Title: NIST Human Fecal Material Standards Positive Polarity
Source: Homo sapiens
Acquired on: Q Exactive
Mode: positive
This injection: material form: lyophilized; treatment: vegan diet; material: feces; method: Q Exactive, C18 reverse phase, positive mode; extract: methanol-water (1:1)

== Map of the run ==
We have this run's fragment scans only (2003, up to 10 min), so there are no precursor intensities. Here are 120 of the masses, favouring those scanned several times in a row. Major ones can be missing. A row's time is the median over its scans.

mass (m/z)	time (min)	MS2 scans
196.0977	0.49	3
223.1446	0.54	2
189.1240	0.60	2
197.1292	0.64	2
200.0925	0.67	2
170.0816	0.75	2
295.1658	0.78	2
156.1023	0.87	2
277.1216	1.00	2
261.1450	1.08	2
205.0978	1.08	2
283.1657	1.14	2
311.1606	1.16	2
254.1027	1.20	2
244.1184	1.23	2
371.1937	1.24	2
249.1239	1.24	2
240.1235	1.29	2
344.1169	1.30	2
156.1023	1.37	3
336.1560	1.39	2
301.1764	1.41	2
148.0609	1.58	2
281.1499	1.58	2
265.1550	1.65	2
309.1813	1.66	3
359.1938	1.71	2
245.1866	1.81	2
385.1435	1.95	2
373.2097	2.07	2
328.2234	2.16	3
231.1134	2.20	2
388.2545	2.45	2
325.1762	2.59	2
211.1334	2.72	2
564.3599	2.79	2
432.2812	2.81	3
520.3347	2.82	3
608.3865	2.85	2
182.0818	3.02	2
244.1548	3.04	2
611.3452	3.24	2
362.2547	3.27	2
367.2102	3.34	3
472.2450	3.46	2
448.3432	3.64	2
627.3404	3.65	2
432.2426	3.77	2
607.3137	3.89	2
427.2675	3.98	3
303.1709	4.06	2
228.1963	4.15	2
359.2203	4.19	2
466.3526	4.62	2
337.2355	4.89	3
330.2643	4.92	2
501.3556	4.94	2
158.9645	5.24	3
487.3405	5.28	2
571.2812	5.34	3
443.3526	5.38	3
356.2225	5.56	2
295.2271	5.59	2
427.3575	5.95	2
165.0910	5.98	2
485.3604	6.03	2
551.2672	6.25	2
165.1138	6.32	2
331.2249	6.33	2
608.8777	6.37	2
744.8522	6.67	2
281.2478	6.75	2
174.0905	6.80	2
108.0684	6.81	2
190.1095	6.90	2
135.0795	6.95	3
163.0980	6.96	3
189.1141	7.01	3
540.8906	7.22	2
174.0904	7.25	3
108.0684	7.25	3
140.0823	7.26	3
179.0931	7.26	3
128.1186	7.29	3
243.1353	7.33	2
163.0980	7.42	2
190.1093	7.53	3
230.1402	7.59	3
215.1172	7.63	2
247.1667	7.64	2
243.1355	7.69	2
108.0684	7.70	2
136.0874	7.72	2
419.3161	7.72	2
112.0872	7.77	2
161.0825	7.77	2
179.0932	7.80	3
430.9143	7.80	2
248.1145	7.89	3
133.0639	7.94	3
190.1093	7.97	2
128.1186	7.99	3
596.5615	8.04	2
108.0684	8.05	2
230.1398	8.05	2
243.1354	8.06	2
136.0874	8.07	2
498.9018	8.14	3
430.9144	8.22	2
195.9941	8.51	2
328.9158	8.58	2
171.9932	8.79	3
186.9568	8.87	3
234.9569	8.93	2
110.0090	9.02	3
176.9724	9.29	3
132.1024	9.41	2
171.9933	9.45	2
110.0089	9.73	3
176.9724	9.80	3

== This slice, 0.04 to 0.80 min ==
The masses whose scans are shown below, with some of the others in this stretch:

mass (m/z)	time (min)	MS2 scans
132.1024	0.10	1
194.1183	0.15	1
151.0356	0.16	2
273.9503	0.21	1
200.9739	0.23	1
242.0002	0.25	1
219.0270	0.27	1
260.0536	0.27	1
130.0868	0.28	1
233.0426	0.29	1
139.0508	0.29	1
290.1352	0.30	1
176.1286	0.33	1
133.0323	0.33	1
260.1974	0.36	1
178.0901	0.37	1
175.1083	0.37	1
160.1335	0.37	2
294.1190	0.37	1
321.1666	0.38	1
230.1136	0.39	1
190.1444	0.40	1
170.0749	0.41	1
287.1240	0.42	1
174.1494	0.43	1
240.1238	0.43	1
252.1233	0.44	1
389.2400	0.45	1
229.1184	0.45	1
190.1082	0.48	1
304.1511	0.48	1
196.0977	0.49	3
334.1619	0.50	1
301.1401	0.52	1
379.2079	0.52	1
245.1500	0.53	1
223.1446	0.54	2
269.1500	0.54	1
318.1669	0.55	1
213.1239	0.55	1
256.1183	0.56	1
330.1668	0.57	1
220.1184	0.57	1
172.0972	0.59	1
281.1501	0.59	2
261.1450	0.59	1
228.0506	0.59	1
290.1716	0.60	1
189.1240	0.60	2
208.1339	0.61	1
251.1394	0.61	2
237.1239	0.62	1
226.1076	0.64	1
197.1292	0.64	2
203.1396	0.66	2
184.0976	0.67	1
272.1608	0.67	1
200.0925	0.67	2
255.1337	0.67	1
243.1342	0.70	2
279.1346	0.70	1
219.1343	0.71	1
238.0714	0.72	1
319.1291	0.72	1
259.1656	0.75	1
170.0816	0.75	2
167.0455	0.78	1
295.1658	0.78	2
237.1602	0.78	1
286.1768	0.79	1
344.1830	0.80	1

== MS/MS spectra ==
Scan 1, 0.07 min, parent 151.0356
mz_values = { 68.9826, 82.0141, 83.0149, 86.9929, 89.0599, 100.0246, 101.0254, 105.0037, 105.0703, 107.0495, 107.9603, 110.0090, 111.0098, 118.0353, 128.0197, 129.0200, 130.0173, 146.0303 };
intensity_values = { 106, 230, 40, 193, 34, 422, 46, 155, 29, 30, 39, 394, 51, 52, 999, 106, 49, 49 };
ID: Reads as magnesium adduct ion (MgC5H7N2O2+). (p = 0.79)

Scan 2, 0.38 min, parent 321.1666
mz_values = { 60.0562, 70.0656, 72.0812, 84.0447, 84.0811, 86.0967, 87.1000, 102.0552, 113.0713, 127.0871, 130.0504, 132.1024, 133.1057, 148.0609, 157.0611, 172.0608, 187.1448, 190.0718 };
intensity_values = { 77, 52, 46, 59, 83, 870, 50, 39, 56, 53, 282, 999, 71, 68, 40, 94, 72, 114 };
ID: Low-mass fragments fit 148.0609 C5H10NO4+, 132.1024 C6H14NO2+, 130.0504 C5H8NO3+, 127.0871 C6H11N2O+, 113.0713 C5H9N2O+, 86.0967 C5H12N+, 84.0811 C5H10N+, 84.0447 C4H6NO+, 70.0656 C4H8N+. Ranked ion formulas (unconfirmed): C13H25N2O7+, score 0.40. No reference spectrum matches.

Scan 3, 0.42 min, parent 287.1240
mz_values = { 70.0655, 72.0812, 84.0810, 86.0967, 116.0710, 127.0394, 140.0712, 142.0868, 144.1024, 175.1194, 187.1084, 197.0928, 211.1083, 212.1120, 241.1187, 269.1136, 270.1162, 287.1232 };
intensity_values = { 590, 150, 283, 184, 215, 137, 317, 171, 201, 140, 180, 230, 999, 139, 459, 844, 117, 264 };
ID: C12H19N2O6+; most likely C12H18N2O6 as [M+H]+. No structure assigned. (p = 0.79).
Assigned peaks: 70.0655 C4H8N+ | 72.0812 C4H10N+ | 84.0810 C5H10N+ | 86.0967 C5H12N+ | 116.0710 C5H10NO2+ | 127.0394 C6H7O3+ | 140.0712 C7H10NO2+ | 142.0868 C7H12NO2+ | 144.1024 C7H14NO2+ | 187.1084 C8H15N2O3+ | 197.0928 C9H13N2O3+ (loss of C3H6O3) | 211.1083 C10H15N2O3+ (loss of C2H4O3) | 241.1187 C11H17N2O4+ (loss of CH2O2) | 269.1136 C12H17N2O5+ (loss of H2O) | 287.1232 C12H19N2O6+ (precursor)

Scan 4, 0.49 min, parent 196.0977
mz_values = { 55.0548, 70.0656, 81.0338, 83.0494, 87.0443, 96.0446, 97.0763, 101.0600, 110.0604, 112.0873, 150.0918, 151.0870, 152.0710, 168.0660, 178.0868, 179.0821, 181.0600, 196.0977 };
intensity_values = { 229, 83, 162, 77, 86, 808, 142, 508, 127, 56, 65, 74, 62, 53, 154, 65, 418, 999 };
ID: C10H14NO3+; most likely C10H13NO3 as [M+H]+. No structure assigned. (p = 0.74).
Assigned peaks: 55.0548 C4H7+ | 70.0656 C4H8N+ | 81.0338 C5H5O+ | 83.0494 C5H7O+ | 87.0443 C4H7O2+ | 96.0446 C5H6NO+ | 101.0600 C5H9O2+ (loss of C5H5NO) | 110.0604 C6H8NO+ (loss of C4H6O2) | 150.0918 C9H12NO+ (loss of CH2O2) | 152.0710 C8H10NO2+ (loss of C2H4O) | 168.0660 C8H10NO3+ (loss of C2H4) | 178.0868 C10H12NO2+ (loss of H2O) | 196.0977 C10H14NO3+ (precursor)

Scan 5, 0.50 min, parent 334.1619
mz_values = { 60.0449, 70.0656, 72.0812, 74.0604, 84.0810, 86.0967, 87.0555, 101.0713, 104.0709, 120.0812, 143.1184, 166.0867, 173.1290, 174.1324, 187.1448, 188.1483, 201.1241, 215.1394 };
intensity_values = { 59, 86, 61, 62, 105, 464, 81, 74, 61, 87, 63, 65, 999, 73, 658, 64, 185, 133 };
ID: C13H24N3O7+; most likely C13H23N3O7 as [M+H]+. No structure assigned. (p = 0.96).
Assigned peaks: 60.0449 C2H6NO+ | 70.0656 C4H8N+ | 72.0812 C4H10N+ | 74.0604 C3H8NO+ | 84.0810 C5H10N+ | 86.0967 C5H12N+ | 87.0555 C3H7N2O+ | 101.0713 C4H9N2O+ | 104.0709 C4H10NO2+ | 120.0812 C8H10N+ | 143.1184 C7H15N2O+ | 166.0867 C9H12NO2+ | 173.1290 C8H17N2O2+ | 187.1448 C9H19N2O2+ | 201.1241 C9H17N2O3+ | 215.1394 C10H19N2O3+

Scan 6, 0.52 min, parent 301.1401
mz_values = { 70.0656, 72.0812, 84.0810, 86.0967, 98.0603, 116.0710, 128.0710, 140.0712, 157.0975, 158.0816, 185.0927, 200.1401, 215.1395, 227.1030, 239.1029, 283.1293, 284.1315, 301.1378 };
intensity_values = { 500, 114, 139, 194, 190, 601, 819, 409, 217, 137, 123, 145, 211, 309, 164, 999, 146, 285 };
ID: C13H21N2O6+; most likely C13H20N2O6 as [M+H]+. No structure assigned. (p = 0.81).
Assigned peaks: 70.0656 C4H8N+ | 72.0812 C4H10N+ | 84.0810 C5H10N+ | 86.0967 C5H12N+ | 98.0603 C5H8NO+ | 116.0710 C5H10NO2+ | 128.0710 C6H10NO2+ | 140.0712 C7H10NO2+ | 157.0975 C7H13N2O2+ | 158.0816 C7H12NO3+ | 185.0927 C8H13N2O3+ | 215.1395 C10H19N2O3+ (loss of C3H2O3) | 227.1030 C10H15N2O4+ (loss of C3H6O2) | 239.1029 C11H15N2O4+ (loss of C2H6O2) | 283.1293 C13H19N2O5+ (loss of H2O) | 301.1378 C13H21N2O6+ (precursor)

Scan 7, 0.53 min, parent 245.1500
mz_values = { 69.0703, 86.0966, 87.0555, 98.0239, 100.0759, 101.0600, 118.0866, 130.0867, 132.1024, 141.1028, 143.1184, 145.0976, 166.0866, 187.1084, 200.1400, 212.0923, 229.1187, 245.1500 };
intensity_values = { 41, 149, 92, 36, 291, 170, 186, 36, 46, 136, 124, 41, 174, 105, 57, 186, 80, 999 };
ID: The ion is C11H21N2O4+. (p = 0.99). Class: Carboxylic acids and derivatives.
Assigned peaks: 69.0703 C5H9+ | 86.0966 C5H12N+ | 87.0555 C3H7N2O+ | 98.0239 C4H4NO2+ | 100.0759 C5H10NO+ | 101.0600 C5H9O2+ | 118.0866 C5H12NO2+ | 130.0867 C6H12NO2+ | 132.1024 C6H14NO2+ | 141.1028 C7H13N2O+ | 143.1184 C7H15N2O+ | 145.0976 C6H13N2O2+ | 166.0866 C9H12NO2+ | 187.1084 C8H15N2O3+ (loss of C3H6O) | 229.1187 C10H17N2O4+ (loss of CH4) | 245.1500 C11H21N2O4+ (precursor)

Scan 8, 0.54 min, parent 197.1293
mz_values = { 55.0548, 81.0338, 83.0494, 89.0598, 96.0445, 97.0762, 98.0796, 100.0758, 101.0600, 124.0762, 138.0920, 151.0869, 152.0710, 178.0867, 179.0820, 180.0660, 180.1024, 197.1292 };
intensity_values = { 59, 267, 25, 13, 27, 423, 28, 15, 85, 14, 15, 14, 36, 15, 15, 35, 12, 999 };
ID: Tentative composition C10H17N2O2+. (p = 0.59).
Assigned peaks: 55.0548 C4H7+ | 81.0338 C5H5O+ | 83.0494 C5H7O+ | 96.0445 C5H6NO+ | 97.0762 C5H9N2+ | 101.0600 C5H9O2+ (loss of C5H8N2) | 152.0710 C8H10NO2+ (loss of C2H7N) | 197.1292 C10H17N2O2+ (precursor)

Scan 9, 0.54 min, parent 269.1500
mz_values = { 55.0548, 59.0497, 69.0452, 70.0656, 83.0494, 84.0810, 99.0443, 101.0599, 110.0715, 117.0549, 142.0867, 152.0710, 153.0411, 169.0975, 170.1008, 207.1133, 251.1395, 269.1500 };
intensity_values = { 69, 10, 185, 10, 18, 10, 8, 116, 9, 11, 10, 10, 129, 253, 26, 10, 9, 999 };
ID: Tentative composition C13H21N2O4+. (p = 0.69).
Assigned peaks: 55.0548 C4H7+ | 59.0497 C3H7O+ | 69.0452 C3H5N2+ | 83.0494 C5H7O+ | 84.0810 C5H10N+ | 101.0599 C5H9O2+ | 117.0549 C5H9O3+ | 142.0867 C7H12NO2+ | 169.0975 C8H13N2O2+ | 207.1133 C11H15N2O2+ (loss of C2H6O2) | 269.1500 C13H21N2O4+ (precursor)
Structure candidates for C13H21N2O4 [M]+, most likely first: 0.17 O=C(O)CCCCn1cc[n+](CCCCC(=O)O)c1 (in silico) | 0.83 other

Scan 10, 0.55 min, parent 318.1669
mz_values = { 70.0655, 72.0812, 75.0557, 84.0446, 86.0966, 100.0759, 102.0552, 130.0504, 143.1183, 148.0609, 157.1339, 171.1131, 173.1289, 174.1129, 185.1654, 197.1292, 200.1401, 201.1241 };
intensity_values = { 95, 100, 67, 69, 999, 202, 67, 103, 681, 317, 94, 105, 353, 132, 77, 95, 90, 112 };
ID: C13H24N3O6+; most likely C13H23N3O6 as [M+H]+. No structure assigned. (p = 0.98).
Assigned peaks: 70.0655 C4H8N+ | 72.0812 C4H10N+ | 75.0557 C2H7N2O+ | 84.0446 C4H6NO+ | 86.0966 C5H12N+ | 100.0759 C5H10NO+ | 102.0552 C4H8NO2+ | 130.0504 C5H8NO3+ | 143.1183 C7H15N2O+ | 148.0609 C5H10NO4+ | 157.1339 C8H17N2O+ | 171.1131 C8H15N2O2+ | 173.1289 C8H17N2O2+ | 174.1129 C8H16NO3+ | 185.1654 C10H21N2O+ | 197.1292 C10H17N2O2+ | 200.1401 C9H18N3O2+ | 201.1241 C9H17N2O3+

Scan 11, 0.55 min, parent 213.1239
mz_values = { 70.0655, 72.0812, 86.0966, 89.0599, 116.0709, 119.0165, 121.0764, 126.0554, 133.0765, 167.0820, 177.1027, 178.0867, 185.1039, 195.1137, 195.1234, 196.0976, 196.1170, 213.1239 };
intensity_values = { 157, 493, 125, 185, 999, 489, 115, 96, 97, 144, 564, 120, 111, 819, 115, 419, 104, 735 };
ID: Appears at about the same time as scan 4, and the two masses fit one molecule, C10H13NO3, as [M+H]+ there and [M+NH4]+ here. So this ion is probably C10H17N2O3+.
Assigned peaks: 70.0655 C4H8N+ | 72.0812 C4H10N+ | 86.0966 C5H12N+ | 89.0599 C4H9O2+ | 116.0709 C5H10NO2+ (loss of C5H7NO) | 121.0764 C7H9N2+ (loss of C3H8O3) | 126.0554 C6H8NO2+ (loss of C4H9NO) | 133.0765 C8H9N2+ | 167.0820 C8H11N2O2+ (loss of C2H6O) | 177.1027 C10H13N2O+ (loss of 2 H2O) | 178.0867 C10H12NO2+ (loss of H2O + NH3) | 195.1137 C10H15N2O2+ (loss of H2O) | 196.0976 C10H14NO3+ (loss of NH3) | 213.1239 C10H17N2O3+ (precursor)
Structure candidates for C10H16N2O3 [M+H]+, most likely first: 0.16 OCCc1cnc(CCO)c(CCO)n1 (in silico) | 0.84 other

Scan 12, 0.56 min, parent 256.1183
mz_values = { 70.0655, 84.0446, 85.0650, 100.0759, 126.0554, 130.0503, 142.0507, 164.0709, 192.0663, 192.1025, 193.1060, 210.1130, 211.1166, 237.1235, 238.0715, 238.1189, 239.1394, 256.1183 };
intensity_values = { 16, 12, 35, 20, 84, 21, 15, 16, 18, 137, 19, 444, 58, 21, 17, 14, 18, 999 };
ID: C12H18NO5+; most likely C12H17NO5 as [M+H]+. No structure assigned. (p = 0.91). Class: Carboxylic acids and derivatives.
Assigned peaks: 85.0650 C5H9O+ | 100.0759 C5H10NO+ | 126.0554 C6H8NO2+ | 130.0503 C5H8NO3+ | 192.0663 C10H10NO3+ | 192.1025 C11H14NO2+ (loss of CH2O2 + H2O) | 210.1130 C11H16NO3+ (loss of CH2O2) | 256.1183 C12H18NO5+ (precursor)

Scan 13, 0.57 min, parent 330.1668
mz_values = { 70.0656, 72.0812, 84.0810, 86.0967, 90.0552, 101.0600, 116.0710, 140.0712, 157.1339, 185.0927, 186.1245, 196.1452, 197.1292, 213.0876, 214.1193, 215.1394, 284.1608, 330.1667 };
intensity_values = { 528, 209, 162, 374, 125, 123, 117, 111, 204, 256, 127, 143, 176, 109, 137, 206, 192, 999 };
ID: C14H24N3O6+; most likely C14H23N3O6 as [M+H]+. No structure assigned. (p = 0.78).
Assigned peaks: 70.0656 C4H8N+ | 72.0812 C4H10N+ | 84.0810 C5H10N+ | 86.0967 C5H12N+ | 90.0552 C3H8NO2+ | 101.0600 C5H9O2+ | 116.0710 C5H10NO2+ | 140.0712 C7H10NO2+ | 157.1339 C8H17N2O+ | 185.0927 C8H13N2O3+ | 186.1245 C8H16N3O2+ | 196.1452 C10H18N3O+ | 197.1292 C10H17N2O2+ | 213.0876 C9H13N2O4+ | 214.1193 C9H16N3O3+ | 215.1394 C10H19N2O3+ | 284.1608 C13H22N3O4+ (loss of CH2O2) | 330.1667 C14H24N3O6+ (precursor)
Structure candidates for C14H23N3O6 [M+H]+, most likely first: 0.32 Pro-Asp-Val, CC(C)C(NC(=O)C(CC(=O)O)NC(=O)C1CCCN1)C(=O)O | 0.15 Asp-Pro-Val, CC(C)C(NC(=O)C1CCCN1C(=O)C(N)CC(=O)O)C(=O)O | 0.03 CCCC(NC(=O)C(CC(=O)O)NC(=O)C1CCCN1)C(=O)O (in silico) | 0.50 other

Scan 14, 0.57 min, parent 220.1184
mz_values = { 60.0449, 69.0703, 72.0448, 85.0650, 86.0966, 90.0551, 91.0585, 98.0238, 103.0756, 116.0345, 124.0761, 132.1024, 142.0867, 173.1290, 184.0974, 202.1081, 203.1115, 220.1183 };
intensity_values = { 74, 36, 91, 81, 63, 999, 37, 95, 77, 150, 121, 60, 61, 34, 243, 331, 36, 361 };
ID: C9H17NO5, seen as [M+H]+. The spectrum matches pantothenic acid, CC(C)(CO)C(O)C(=O)NCCC(=O)O (MSI level 2). Class: Organic oxygen compounds / Organooxygen compounds.
Assigned peaks: 69.0703 C5H9+ | 72.0448 C3H6NO+ | 85.0650 C5H9O+ | 86.0966 C5H12N+ | 90.0551 C3H8NO2+ | 98.0238 C4H4NO2+ | 103.0756 C5H11O2+ | 116.0345 C4H6NO3+ | 124.0761 C7H10NO+ | 142.0867 C7H12NO2+ (loss of C2H6O3) | 184.0974 C9H14NO3+ (loss of 2 H2O) | 202.1081 C9H16NO4+ (loss of H2O) | 220.1183 C9H18NO5+ (precursor)

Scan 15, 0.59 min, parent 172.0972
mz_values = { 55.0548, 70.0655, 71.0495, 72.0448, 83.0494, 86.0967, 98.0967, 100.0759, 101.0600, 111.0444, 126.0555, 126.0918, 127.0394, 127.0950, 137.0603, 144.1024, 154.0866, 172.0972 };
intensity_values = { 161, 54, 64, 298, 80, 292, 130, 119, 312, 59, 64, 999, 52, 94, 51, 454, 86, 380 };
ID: The ion is C8H14NO3+. (p = 0.98).
Assigned peaks: 55.0548 C4H7+ | 70.0655 C4H8N+ | 71.0495 C4H7O+ | 72.0448 C3H6NO+ | 83.0494 C5H7O+ (loss of C3H7NO2) | 86.0967 C5H12N+ (loss of C3H2O3) | 98.0967 C6H12N+ (loss of C2H2O3) | 100.0759 C5H10NO+ (loss of C3H4O2) | 101.0600 C5H9O2+ (loss of C3H5NO) | 111.0444 C6H7O2+ (loss of C2H7NO) | 126.0555 C6H8NO2+ (loss of C2H6O) | 126.0918 C7H12NO+ (loss of CH2O2) | 127.0394 C6H7O3+ (loss of C2H7N) | 137.0603 C8H9O2+ (loss of H2O + NH3) | 144.1024 C7H14NO2+ (loss of CO) | 154.0866 C8H12NO2+ (loss of H2O) | 172.0972 C8H14NO3+ (precursor)

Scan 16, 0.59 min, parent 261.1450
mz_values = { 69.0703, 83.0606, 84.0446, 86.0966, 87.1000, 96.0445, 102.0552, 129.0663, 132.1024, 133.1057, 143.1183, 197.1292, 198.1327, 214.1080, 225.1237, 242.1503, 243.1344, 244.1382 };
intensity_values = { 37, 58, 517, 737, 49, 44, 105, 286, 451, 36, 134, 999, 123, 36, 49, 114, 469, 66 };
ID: C11H21N2O5+; most likely C11H20N2O5 as [M+H]+. No structure assigned. (p = 0.98). Class: Carboxylic acids and derivatives.
Assigned peaks: 83.0606 C4H7N2+ | 84.0446 C4H6NO+ | 86.0966 C5H12N+ | 96.0445 C5H6NO+ | 102.0552 C4H8NO2+ | 129.0663 C5H9N2O2+ | 132.1024 C6H14NO2+ | 143.1183 C7H15N2O+ | 197.1292 C10H17N2O2+ (loss of CH2O2 + H2O) | 225.1237 C11H17N2O3+ (loss of 2 H2O) | 243.1344 C11H19N2O4+ (loss of H2O)
Structure candidates for C11H20N2O5 [M+H]+, most likely first: 0.43 glutamylisoleucine, CCC(C)C(NC(=O)C(N)CCC(=O)O)C(=O)O | 0.03 Glu-Leu, CC(C)CC(NC(=O)C(N)CCC(=O)O)C(=O)O | 0.03 gamma-Glu-Ile, CCC(C)C(NC(=O)CCC(N)C(=O)O)C(=O)O | 0.51 other

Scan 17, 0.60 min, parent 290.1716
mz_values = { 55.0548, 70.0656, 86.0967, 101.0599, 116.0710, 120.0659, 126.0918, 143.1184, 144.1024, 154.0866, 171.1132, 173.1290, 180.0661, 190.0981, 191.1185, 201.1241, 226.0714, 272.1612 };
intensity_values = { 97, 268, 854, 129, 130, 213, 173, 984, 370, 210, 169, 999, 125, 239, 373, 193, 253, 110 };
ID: C12H24N3O5+; most likely C12H23N3O5 as [M+H]+. No structure assigned. (p = 0.99).
Assigned peaks: 55.0548 C4H7+ | 70.0656 C4H8N+ | 86.0967 C5H12N+ | 101.0599 C5H9O2+ | 116.0710 C5H10NO2+ | 120.0659 C4H10NO3+ | 126.0918 C7H12NO+ | 143.1184 C7H15N2O+ | 144.1024 C7H14NO2+ | 154.0866 C8H12NO2+ | 171.1132 C8H15N2O2+ | 173.1290 C8H17N2O2+ | 180.0661 C9H10NO3+ | 190.0981 C10H12N3O+ | 191.1185 C11H15N2O+ | 201.1241 C9H17N2O3+ (loss of C3H7NO2) | 272.1612 C12H22N3O4+ (loss of H2O)

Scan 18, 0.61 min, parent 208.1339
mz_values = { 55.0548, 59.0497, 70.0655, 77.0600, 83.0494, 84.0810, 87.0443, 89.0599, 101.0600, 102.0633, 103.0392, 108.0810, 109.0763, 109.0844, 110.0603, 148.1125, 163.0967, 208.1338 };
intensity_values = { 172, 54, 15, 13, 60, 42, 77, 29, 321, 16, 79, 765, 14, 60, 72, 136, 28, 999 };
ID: The ion is C12H18NO2+. (p = 1.00).
Assigned peaks: 55.0548 C4H7+ | 59.0497 C3H7O+ | 83.0494 C5H7O+ | 84.0810 C5H10N+ | 87.0443 C4H7O2+ | 101.0600 C5H9O2+ | 108.0810 C7H10N+ | 110.0603 C6H8NO+ (loss of C6H10O) | 148.1125 C10H14N+ (loss of C2H4O2) | 208.1338 C12H18NO2+ (precursor)

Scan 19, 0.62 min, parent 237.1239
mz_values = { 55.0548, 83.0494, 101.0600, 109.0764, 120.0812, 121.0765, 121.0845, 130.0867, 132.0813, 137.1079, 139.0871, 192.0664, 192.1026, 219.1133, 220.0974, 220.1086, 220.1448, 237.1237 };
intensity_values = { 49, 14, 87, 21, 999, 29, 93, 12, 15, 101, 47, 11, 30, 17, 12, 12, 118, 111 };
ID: C12H17N2O3+; most likely C12H16N2O3 as [M+H]+. No structure assigned. (p = 0.98).
Assigned peaks: 55.0548 C4H7+ | 101.0600 C5H9O2+ | 120.0812 C8H10N+ | 137.1079 C8H13N2+ | 139.0871 C7H11N2O+ (loss of C5H6O2) | 237.1237 C12H17N2O3+ (precursor)

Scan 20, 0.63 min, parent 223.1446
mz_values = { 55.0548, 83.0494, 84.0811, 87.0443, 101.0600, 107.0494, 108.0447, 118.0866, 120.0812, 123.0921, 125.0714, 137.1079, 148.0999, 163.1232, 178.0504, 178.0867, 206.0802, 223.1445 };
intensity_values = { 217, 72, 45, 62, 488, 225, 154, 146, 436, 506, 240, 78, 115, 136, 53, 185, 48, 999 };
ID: Tentative composition C12H19N2O2+. (p = 0.87).
Assigned peaks: 55.0548 C4H7+ | 83.0494 C5H7O+ | 84.0811 C5H10N+ | 87.0443 C4H7O2+ | 101.0600 C5H9O2+ | 107.0494 C7H7O+ | 108.0447 C6H6NO+ | 118.0866 C5H12NO2+ | 120.0812 C8H10N+ | 123.0921 C7H11N2+ | 125.0714 C6H9N2O+ (loss of C6H10O) | 137.1079 C8H13N2+ (loss of C4H6O2) | 148.0999 C9H12N2+• | 163.1232 C10H15N2+ (loss of C2H4O2) | 178.0867 C10H12NO2+ (loss of C2H7N) | 223.1445 C12H19N2O2+ (precursor)

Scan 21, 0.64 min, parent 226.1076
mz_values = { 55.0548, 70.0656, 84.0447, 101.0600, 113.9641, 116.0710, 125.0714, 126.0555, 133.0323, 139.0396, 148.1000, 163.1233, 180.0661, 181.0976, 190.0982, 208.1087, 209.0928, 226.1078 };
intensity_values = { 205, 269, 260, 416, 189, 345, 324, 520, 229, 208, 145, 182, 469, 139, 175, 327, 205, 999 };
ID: The ion is C11H16NO4+. (p = 0.95).
Assigned peaks: 55.0548 C4H7+ | 70.0656 C4H8N+ | 84.0447 C4H6NO+ | 101.0600 C5H9O2+ | 116.0710 C5H10NO2+ | 126.0555 C6H8NO2+ | 139.0396 C7H7O3+ (loss of C4H9NO) | 180.0661 C9H10NO3+ (loss of C2H6O) | 226.1078 C11H16NO4+ (precursor)

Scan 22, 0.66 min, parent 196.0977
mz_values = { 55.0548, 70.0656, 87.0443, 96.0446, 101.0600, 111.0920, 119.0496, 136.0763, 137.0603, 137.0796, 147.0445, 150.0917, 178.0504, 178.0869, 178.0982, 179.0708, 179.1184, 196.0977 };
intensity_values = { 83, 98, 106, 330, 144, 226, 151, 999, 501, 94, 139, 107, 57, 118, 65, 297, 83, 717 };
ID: Tentatively Tyrosine methyl ester, COC(=O)C(N)Cc1ccc(O)cc1 (C10H13NO3, [M+H]+). (p = 0.51). Class: Carboxylic acids and derivatives. A better scan would help confirm this.
Assigned peaks: 55.0548 C4H7+ | 70.0656 C4H8N+ | 87.0443 C4H7O2+ | 96.0446 C5H6NO+ | 101.0600 C5H9O2+ (loss of C5H5NO) | 119.0496 C8H7O+ (loss of C2H7NO2) | 136.0763 C8H10NO+ (loss of C2H4O2) | 137.0603 C8H9O2+ (loss of C2H5NO) | 147.0445 C9H7O2+ | 150.0917 C9H12NO+ (loss of CH2O2) | 178.0869 C10H12NO2+ (loss of H2O) | 179.0708 C10H11O3+ (loss of NH3) | 196.0977 C10H14NO3+ (precursor)
Structure candidates for C10H13NO3 [M+H]+, most likely first: 0.51 Tyrosine methyl ester, COC(=O)C(N)Cc1ccc(O)cc1 | 0.49 other

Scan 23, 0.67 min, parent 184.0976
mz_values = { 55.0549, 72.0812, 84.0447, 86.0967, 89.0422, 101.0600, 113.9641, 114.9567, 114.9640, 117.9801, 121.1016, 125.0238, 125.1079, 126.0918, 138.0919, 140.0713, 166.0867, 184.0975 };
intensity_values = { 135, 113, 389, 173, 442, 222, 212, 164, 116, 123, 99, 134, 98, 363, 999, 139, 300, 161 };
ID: The ion is C9H14NO3+. (p = 0.98).
Assigned peaks: 55.0549 C4H7+ | 72.0812 C4H10N+ | 84.0447 C4H6NO+ | 86.0967 C5H12N+ (loss of C4H2O3) | 101.0600 C5H9O2+ (loss of C4H5NO) | 125.0238 C6H5O3+ (loss of C3H9N) | 126.0918 C7H12NO+ (loss of C2H2O2) | 138.0919 C8H12NO+ (loss of CH2O2) | 140.0713 C7H10NO2+ (loss of C2H4O) | 166.0867 C9H12NO2+ (loss of H2O) | 184.0975 C9H14NO3+ (precursor)

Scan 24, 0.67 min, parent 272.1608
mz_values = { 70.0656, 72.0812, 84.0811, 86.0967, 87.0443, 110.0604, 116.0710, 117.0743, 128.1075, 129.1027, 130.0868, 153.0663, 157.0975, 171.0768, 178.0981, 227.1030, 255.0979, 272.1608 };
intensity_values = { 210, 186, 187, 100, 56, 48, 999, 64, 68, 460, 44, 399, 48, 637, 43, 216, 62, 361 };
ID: Appears at about the same time as scan 17, and together they fit one molecule, C12H23N3O5, as [M+H]+ there and [M+H-H2O]+ here. The ion is then C12H22N3O4+.
Assigned peaks: 70.0656 C4H8N+ | 72.0812 C4H10N+ | 84.0811 C5H10N+ | 86.0967 C5H12N+ | 87.0443 C4H7O2+ | 110.0604 C6H8NO+ | 116.0710 C5H10NO2+ | 128.1075 C7H14NO+ | 129.1027 C6H13N2O+ | 130.0868 C6H12NO2+ | 153.0663 C7H9N2O2+ | 157.0975 C7H13N2O2+ | 171.0768 C7H11N2O3+ | 178.0981 C9H12N3O+ | 227.1030 C10H15N2O4+ (loss of C2H7N) | 272.1608 C12H22N3O4+ (precursor)
Structure candidates for C12H21N3O4 [M+H]+, most likely first: 0.13 Gly-Val-Pro, CC(C)C(NC(=O)CN)C(=O)N1CCCC1C(=O)O | 0.04 CCC(C)C(NC(N)=O)C(=O)N1CCCC1C(=O)O (in silico) | 0.83 other

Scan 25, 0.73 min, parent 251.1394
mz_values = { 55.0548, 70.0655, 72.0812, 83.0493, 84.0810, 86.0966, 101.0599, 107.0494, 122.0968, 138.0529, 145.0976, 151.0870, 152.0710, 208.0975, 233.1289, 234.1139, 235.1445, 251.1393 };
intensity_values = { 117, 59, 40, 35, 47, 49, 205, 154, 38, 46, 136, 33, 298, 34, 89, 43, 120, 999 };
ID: The ion is C13H19N2O3+. (p = 0.93).
Assigned peaks: 55.0548 C4H7+ | 70.0655 C4H8N+ | 72.0812 C4H10N+ | 83.0493 C5H7O+ | 84.0810 C5H10N+ | 86.0966 C5H12N+ | 101.0599 C5H9O2+ | 107.0494 C7H7O+ | 122.0968 C8H12N+ | 145.0976 C6H13N2O2+ | 151.0870 C8H11N2O+ | 152.0710 C8H10NO2+ (loss of C5H9NO) | 208.0975 C11H14NO3+ (loss of C2H5N) | 233.1289 C13H17N2O2+ (loss of H2O) | 234.1139 C13H16NO3+ (loss of NH3) | 251.1393 C13H19N2O3+ (precursor)

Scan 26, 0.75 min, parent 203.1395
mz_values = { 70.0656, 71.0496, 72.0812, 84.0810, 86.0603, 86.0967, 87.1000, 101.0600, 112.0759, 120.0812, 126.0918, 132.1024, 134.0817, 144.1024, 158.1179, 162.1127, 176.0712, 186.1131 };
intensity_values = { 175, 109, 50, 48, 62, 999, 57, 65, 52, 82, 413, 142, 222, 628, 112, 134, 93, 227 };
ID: C9H19N2O3+; most likely C9H18N2O3 as [M+H]+. No structure assigned. (p = 0.80).
Assigned peaks: 70.0656 C4H8N+ | 71.0496 C4H7O+ | 72.0812 C4H10N+ | 84.0810 C5H10N+ | 86.0603 C4H8NO+ | 86.0967 C5H12N+ | 101.0600 C5H9O2+ | 112.0759 C6H10NO+ (loss of C3H9NO2) | 120.0812 C8H10N+ | 126.0918 C7H12NO+ (loss of C2H7NO2) | 132.1024 C6H14NO2+ (loss of C3H5NO) | 134.0817 C5H12NO3+ (loss of C4H7N) | 144.1024 C7H14NO2+ (loss of C2H5NO) | 158.1179 C8H16NO2+ (loss of CH3NO) | 162.1127 C7H16NO3+ (loss of C2H3N) | 186.1131 C9H16NO3+ (loss of NH3)

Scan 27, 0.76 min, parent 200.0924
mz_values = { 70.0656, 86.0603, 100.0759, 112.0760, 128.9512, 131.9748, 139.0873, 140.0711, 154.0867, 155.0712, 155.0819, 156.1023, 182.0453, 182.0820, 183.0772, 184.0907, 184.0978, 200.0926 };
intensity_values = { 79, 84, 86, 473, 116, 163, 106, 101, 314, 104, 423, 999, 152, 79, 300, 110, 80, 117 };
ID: The ion is C9H14NO4+. (p = 0.99).
Assigned peaks: 70.0656 C4H8N+ | 86.0603 C4H8NO+ | 100.0759 C5H10NO+ | 112.0760 C6H10NO+ (loss of C3H4O3) | 140.0711 C7H10NO2+ (loss of C2H4O2) | 154.0867 C8H12NO2+ (loss of CH2O2) | 155.0712 C8H11O3+ (loss of CH3NO) | 156.1023 C8H14NO2+ (loss of CO2) | 182.0820 C9H12NO3+ (loss of H2O) | 200.0926 C9H14NO4+ (precursor)

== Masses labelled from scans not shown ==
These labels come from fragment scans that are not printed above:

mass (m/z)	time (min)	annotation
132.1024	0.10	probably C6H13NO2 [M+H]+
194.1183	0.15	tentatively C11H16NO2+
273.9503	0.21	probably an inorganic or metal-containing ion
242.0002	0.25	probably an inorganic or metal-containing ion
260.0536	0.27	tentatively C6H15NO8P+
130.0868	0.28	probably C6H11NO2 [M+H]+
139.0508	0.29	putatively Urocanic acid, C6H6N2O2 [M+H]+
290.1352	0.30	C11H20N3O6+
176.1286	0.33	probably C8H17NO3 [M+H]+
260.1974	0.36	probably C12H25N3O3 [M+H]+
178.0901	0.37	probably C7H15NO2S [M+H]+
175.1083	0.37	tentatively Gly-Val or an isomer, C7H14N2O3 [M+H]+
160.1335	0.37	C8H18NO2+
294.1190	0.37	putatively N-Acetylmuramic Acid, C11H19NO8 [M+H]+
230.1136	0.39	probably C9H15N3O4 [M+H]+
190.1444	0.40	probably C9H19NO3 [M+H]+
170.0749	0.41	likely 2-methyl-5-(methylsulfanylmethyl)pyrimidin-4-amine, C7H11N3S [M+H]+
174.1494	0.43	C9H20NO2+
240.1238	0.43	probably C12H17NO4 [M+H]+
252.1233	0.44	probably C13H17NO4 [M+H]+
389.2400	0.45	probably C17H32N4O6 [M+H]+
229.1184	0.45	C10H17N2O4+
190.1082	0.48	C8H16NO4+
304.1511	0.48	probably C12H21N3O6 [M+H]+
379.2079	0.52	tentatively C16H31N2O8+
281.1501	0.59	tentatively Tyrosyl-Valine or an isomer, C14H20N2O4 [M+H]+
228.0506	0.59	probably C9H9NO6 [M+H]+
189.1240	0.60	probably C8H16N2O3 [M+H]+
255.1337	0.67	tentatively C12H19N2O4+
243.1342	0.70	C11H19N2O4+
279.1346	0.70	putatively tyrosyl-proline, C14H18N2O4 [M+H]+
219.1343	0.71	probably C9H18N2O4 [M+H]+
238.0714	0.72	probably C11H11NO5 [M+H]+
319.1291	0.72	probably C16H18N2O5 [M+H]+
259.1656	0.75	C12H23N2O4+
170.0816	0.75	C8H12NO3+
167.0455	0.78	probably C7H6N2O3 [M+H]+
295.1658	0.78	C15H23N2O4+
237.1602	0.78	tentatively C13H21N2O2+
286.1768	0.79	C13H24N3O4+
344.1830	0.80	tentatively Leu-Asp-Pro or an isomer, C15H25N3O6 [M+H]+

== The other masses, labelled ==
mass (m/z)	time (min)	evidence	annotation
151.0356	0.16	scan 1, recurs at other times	probably a magnesium adduct ion (perhaps background, or a peak's tail)
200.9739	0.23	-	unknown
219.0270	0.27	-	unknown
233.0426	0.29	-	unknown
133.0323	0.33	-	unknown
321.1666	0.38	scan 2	unknown
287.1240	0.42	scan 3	probably C12H18N2O6 [M+H]+
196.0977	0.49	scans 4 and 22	tentatively Tyrosine methyl ester, C10H13NO3 [M+H]+
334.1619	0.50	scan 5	probably C13H23N3O7 [M+H]+
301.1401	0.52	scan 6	probably C13H20N2O6 [M+H]+
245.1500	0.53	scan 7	C11H21N2O4+
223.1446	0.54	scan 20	tentatively C12H19N2O2+
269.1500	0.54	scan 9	tentatively C13H21N2O4+
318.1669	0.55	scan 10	probably C13H23N3O6 [M+H]+
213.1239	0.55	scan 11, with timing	probably [M+NH4]+ of the molecule that gives 196.0977 (tentatively Tyrosine methyl ester)
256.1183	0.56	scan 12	probably C12H17NO5 [M+H]+
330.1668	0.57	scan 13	probably C14H23N3O6 [M+H]+
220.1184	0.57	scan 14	putatively pantothenic acid, C9H17NO5 [M+H]+
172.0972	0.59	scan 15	C8H14NO3+
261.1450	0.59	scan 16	probably C11H20N2O5 [M+H]+
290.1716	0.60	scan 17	probably C12H23N3O5 [M+H]+
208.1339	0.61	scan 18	C12H18NO2+
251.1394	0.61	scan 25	C13H19N2O3+
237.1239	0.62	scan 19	probably C12H16N2O3 [M+H]+
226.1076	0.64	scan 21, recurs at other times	C11H16NO4+ (perhaps background, or a peak's tail)
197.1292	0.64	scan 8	tentatively C10H17N2O2+
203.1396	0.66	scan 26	probably C9H18N2O3 [M+H]+
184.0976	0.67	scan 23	C9H14NO3+
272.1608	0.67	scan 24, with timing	probably [M+H-H2O]+ of the molecule that gives 290.1716 (C12H23N3O5)
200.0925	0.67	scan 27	C9H14NO4+

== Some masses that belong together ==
- At 0.49 min, 2 masses probably come from one molecule, tentatively Tyrosine methyl ester (C10H13NO3): 196.0977 [M+H]+ and 213.1239 [M+NH4]+.
- At 0.60 min, 2 masses probably come from one molecule, C12H23N3O5: 290.1716 [M+H]+ and 272.1608 [M+H-H2O]+.